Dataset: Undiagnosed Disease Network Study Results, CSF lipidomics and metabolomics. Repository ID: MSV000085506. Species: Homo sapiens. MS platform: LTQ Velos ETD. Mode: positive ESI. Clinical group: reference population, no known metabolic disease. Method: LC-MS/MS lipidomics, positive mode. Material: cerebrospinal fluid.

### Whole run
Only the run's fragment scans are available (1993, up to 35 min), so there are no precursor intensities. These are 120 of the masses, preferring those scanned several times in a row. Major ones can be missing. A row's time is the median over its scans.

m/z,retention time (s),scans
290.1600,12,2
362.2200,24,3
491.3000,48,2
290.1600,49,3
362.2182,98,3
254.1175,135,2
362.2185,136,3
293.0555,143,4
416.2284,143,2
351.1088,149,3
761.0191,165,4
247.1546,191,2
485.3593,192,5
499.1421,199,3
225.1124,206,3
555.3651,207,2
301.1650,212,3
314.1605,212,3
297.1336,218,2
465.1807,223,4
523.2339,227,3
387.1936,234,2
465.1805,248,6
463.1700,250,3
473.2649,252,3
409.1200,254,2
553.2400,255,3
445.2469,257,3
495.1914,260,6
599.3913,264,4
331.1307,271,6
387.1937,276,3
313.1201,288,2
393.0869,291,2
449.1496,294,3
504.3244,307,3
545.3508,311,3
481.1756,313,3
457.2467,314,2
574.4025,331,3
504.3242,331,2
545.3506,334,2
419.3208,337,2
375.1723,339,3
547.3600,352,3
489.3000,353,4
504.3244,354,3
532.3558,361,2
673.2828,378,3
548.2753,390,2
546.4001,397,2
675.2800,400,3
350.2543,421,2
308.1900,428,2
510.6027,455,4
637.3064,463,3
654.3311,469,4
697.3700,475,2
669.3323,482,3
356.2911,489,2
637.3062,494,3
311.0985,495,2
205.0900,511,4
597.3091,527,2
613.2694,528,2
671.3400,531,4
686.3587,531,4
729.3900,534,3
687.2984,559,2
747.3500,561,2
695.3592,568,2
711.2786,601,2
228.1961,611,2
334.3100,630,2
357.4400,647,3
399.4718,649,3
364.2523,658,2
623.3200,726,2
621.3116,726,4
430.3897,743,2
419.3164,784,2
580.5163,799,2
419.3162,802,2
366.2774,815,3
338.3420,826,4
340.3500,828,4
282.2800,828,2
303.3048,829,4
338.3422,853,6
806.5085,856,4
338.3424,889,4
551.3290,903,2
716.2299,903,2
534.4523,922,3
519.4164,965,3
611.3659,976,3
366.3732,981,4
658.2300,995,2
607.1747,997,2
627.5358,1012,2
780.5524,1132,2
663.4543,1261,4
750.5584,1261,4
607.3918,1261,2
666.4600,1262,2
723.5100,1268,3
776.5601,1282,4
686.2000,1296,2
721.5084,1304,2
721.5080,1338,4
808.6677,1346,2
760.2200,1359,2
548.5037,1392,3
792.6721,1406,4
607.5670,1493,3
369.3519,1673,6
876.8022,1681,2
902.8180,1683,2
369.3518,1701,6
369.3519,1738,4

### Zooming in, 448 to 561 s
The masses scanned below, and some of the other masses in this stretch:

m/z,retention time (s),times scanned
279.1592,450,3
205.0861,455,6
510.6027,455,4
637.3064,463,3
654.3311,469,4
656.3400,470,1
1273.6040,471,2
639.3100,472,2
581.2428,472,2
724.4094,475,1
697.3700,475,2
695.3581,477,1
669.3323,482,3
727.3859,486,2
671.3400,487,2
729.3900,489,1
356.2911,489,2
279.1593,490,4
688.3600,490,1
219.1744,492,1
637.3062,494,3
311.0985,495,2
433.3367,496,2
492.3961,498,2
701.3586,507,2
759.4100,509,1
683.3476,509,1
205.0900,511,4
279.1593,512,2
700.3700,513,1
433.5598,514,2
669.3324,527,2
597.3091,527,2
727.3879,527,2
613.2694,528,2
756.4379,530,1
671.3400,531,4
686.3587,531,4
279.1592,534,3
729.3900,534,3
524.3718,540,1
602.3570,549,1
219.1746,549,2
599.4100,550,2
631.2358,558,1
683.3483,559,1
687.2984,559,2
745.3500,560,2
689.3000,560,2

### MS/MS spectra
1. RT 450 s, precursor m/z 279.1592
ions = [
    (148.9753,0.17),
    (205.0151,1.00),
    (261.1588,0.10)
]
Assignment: Composition C16H23O4+; not identified further. This scan alone may not settle the call. Some main peaks are unassigned, so the spectrum may be mixed.

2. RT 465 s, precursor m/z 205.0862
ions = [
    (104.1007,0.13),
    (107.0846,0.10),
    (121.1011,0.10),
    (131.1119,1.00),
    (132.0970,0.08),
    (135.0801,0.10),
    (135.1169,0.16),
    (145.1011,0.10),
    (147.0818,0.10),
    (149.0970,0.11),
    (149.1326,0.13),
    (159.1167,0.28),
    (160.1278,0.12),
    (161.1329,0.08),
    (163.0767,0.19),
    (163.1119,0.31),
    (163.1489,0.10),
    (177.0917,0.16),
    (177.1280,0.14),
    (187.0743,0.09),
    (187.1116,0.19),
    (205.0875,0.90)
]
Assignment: Tentative composition C12H13O3+. This scan alone may not settle the call.

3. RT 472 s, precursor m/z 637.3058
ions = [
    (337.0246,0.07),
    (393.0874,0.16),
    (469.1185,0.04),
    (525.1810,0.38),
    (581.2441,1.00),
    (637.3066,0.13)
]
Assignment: Tentative composition C33H51O8P2+. Another ion of the same compound would help confirm this. Estimated probability 0.72.
Fragment ions: 337.0246 = C11H15O8P2+; 393.0874 = C15H23O8P2+; 469.1185 = C21H27O8P2+; 525.1810 = C25H35O8P2+; 581.2441 = C29H43O8P2+ loss of C4H8; 637.3066 = precursor

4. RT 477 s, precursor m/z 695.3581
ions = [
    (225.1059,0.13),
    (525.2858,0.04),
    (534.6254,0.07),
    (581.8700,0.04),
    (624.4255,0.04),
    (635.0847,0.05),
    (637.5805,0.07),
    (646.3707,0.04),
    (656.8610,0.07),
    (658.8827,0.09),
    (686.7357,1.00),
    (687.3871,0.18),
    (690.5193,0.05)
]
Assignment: Tentative composition C35H57N2O8P2+. Another ion of the same compound would help confirm this. Some main peaks are unassigned, so the spectrum may be mixed.

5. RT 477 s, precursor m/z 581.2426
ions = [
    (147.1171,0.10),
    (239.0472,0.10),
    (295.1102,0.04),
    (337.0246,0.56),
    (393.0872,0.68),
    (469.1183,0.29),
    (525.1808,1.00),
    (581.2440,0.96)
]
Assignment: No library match. Tentative formulas, best first: C23H42NaO15+ 0.40; C29H43O8P2+ 0.09. Precursor loses C4H8 to 525.1808. By mass alone: 147.1171 C11H15+.

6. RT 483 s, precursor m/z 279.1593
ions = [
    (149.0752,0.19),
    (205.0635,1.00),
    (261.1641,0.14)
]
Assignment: Composition C16H23O4+; not identified further. This scan alone may not settle the call. Some main peaks are unassigned, so the spectrum may be mixed.

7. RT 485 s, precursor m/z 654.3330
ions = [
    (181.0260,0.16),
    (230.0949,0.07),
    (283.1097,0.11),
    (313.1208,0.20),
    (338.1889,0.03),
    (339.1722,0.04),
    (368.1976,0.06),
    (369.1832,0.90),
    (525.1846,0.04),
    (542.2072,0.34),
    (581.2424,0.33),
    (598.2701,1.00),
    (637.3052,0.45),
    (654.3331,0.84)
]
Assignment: Tentative composition C33H54NO8P2+. This scan alone may not settle the call. Estimated probability 0.69.
Fragment ions: 181.0260 = C5H10O5P+; 230.0949 = C10H17NO3P+; 283.1097 = C14H20O4P+; 313.1208 = C15H22O5P+; 369.1832 = C19H30O5P+; 542.2072 = C25H38NO8P2+; 581.2424 = C29H43O8P2+ loss of C4H11N; 598.2701 = C29H46NO8P2+ loss of C4H8; 637.3052 = C33H51O8P2+ loss of NH3; 654.3331 = precursor

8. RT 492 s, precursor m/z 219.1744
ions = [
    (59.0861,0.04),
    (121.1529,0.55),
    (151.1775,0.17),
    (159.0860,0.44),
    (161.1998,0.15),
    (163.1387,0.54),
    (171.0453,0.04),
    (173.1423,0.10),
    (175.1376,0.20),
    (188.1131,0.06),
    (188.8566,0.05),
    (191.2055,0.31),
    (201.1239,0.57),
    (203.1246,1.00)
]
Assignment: Tentative composition C15H23O+. This scan alone may not settle the call. Some main peaks are unassigned, so the spectrum may be mixed.

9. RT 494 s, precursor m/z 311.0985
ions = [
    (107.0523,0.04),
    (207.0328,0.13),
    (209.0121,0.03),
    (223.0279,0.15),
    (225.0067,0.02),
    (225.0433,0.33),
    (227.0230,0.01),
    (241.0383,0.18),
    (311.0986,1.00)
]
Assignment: Likely siloxane background ion. Estimated probability 0.95.

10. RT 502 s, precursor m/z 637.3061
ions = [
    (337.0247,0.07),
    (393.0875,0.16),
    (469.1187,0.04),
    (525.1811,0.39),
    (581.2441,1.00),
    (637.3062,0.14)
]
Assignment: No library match. Tentative formulas, best first: C29H49O15+ 0.45; C33H51O8P2+ 0.33. Precursor loses C4H8 to 581.2441.

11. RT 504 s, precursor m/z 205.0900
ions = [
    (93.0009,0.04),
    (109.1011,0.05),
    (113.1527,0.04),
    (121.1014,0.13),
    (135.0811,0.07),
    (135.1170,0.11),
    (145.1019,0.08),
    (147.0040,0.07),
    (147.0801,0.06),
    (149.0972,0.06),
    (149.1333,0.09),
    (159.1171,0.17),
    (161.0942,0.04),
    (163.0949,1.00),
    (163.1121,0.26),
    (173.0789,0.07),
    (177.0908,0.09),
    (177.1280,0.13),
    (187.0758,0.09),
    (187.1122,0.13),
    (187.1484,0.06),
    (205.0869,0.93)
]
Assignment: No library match. No formula scored well. By mass alone: 109.1011 C8H13+.

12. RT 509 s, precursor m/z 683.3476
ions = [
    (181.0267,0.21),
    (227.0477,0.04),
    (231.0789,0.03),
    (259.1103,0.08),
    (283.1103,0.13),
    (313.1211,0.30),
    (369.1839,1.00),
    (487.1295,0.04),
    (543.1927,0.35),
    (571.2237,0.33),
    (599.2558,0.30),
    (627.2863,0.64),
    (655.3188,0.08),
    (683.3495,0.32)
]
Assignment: Tentative composition C35H57O9P2+. Another ion of the same compound would help confirm this. Estimated probability 0.73.
Fragment ions: 181.0267 = C5H10O5P+; 259.1103 = C12H20O4P+; 283.1103 = C14H20O4P+; 313.1211 = C15H22O5P+; 369.1839 = C19H30O5P+; 487.1295 = C21H29O9P2+; 543.1927 = C25H37O9P2+; 571.2237 = C27H41O9P2+; 599.2558 = C29H45O9P2+ loss of C6H12; 627.2863 = C31H49O9P2+ loss of C4H8; 655.3188 = C33H53O9P2+ loss of C2H4; 683.3495 = precursor

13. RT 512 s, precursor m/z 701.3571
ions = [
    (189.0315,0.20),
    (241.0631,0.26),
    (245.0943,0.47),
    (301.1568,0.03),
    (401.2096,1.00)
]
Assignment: Tentative composition C35H59O10P2+. Estimated probability 0.75.
Fragment ions: 189.0315 = C7H10O4P+; 241.0631 = C11H14O4P+; 245.0943 = C11H18O4P+; 401.2096 = C20H34O6P+

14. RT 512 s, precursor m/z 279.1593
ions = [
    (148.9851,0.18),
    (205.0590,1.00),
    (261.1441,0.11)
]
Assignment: Tentative composition C16H23O4+. Some main peaks are unassigned, so the spectrum may be mixed.

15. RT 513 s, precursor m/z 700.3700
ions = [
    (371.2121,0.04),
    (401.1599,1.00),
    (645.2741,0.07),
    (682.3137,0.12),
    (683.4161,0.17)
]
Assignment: Tentative composition C39H50N5O7+. This scan alone may not settle the call. Estimated probability 0.79.
Fragment ions: 401.1599 = C22H25O7+

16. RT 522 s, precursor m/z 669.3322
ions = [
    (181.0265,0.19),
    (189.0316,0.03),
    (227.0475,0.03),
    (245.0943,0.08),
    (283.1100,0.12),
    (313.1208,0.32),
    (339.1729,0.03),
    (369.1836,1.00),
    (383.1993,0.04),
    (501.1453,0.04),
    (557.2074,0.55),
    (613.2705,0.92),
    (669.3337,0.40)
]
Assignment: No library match. Tentative formulas, best first: C41H46N2NaO5+ 0.14. Precursor loses C4H8 to 613.2705.

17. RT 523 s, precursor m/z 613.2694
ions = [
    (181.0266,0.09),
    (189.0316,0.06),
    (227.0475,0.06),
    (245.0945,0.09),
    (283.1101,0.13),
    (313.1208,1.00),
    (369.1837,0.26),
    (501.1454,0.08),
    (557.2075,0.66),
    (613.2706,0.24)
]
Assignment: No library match. Tentative formulas, best first: C30H47O9P2+ 0.29. Precursor loses C4H8 to 557.2075.

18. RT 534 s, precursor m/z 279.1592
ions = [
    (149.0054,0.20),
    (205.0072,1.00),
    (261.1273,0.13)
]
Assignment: Composition C16H23O4+; not identified further. This scan alone may not settle the call. Some main peaks are unassigned, so the spectrum may be mixed.

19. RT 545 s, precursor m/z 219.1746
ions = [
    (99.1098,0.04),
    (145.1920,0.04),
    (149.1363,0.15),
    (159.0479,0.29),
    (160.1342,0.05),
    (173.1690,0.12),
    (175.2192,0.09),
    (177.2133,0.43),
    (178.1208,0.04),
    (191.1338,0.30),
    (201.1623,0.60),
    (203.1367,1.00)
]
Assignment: Tentative composition C15H23O+. This scan alone may not settle the call.

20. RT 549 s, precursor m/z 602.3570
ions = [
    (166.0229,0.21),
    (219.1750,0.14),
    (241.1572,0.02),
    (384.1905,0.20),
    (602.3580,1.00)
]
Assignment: [M+Na]+ of C34H49N3O5, probably Cn1c(=O)n(Cc2cc(C(C)(C)C)c(O)c(C(C)(C)C)c2)c(=O)n(Cc2cc(C(C)(C)C)c(O)c(C(C)(C)C)c2)c1=O. Estimated probability 0.77. Likely class: Benzene and substituted derivatives.
Fragment ions: 166.0229 = C4H5N3NaO3+; 219.1750 = C15H23O+ (piece *Cc1cc(C(C)(C)C)c(O)c(C(C)(C)C)c1); 241.1572 = C15H22NaO+; 384.1905 = C19H27N3NaO4+; 602.3580 = precursor
Candidates for C34H49N3O5 [M+Na]+, with the chance of each: Cn1c(=O)n(Cc2cc(C(C)(C)C)c(O)c(C(C)(C)C)c2)c(=O)n(Cc2cc(C(C)(C)C)c(O)c(C(C)(C)C)c2)c1=O (0.77); not listed (0.23)

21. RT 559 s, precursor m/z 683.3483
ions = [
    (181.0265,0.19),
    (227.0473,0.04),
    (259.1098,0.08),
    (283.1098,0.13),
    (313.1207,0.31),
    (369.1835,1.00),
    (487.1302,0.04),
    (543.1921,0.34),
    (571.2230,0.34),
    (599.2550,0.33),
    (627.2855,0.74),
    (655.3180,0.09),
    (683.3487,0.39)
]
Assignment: Tentative composition C35H57O9P2+. Another ion of the same compound would help confirm this. Estimated probability 0.65.
Fragment ions: 181.0265 = C5H10O5P+; 227.0473 = C10H12O4P+; 259.1098 = C12H20O4P+; 283.1098 = C14H20O4P+; 313.1207 = C15H22O5P+; 369.1835 = C19H30O5P+; 543.1921 = C25H37O9P2+; 571.2230 = C27H41O9P2+; 599.2550 = C29H45O9P2+ loss of C6H12; 627.2855 = C31H49O9P2+ loss of C4H8; 655.3180 = C33H53O9P2+ loss of C2H4; 683.3487 = precursor

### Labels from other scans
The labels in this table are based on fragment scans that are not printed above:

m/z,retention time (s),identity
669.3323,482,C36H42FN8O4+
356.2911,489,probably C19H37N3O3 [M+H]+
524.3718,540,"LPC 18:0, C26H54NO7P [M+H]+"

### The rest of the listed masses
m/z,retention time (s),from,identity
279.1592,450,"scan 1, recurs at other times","probably C16H23O4+ (the spectrum may be mixed) (perhaps background, or a peak's tail)"
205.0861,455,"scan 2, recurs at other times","tentatively C12H13O3+ (perhaps background, or a peak's tail)"
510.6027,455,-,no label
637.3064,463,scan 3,tentatively C33H51O8P2+
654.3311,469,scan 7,tentatively C33H54NO8P2+
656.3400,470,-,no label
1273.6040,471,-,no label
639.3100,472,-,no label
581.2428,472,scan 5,no label
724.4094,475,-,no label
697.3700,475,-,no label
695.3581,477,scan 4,tentatively C35H57N2O8P2+ (the spectrum may be mixed)
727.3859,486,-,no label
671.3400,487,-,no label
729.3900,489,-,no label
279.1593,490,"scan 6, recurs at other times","probably C16H23O4+ (the spectrum may be mixed) (perhaps background, or a peak's tail)"
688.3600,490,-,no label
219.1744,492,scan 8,tentatively C15H23O+ (the spectrum may be mixed)
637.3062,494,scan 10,no label
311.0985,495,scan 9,probably a siloxane background ion
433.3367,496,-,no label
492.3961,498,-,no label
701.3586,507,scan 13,tentatively C35H59O10P2+
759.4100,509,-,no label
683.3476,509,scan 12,tentatively C35H57O9P2+
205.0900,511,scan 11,no label
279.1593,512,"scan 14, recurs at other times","tentatively C16H23O4+ (the spectrum may be mixed) (perhaps background, or a peak's tail)"
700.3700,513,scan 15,tentatively C39H50N5O7+
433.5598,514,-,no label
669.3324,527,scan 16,no label
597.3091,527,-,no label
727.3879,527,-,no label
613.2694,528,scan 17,no label
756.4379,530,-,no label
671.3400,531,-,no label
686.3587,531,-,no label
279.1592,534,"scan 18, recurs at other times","probably C16H23O4+ (the spectrum may be mixed) (perhaps background, or a peak's tail)"
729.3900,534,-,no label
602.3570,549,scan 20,"likely Cn1c(=O)n(Cc2cc(C(C)(C)C)c(O)c(C(C)(C)C)c2)c(=O)n(Cc2cc(C(C)(C)C)c(O)c(C(C)(C)C)c2)c1=O, C34H49N3O5 [M+Na]+, usually a lab contaminant"
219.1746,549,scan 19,tentatively C15H23O+
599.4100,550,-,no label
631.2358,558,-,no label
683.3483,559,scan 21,tentatively C35H57O9P2+
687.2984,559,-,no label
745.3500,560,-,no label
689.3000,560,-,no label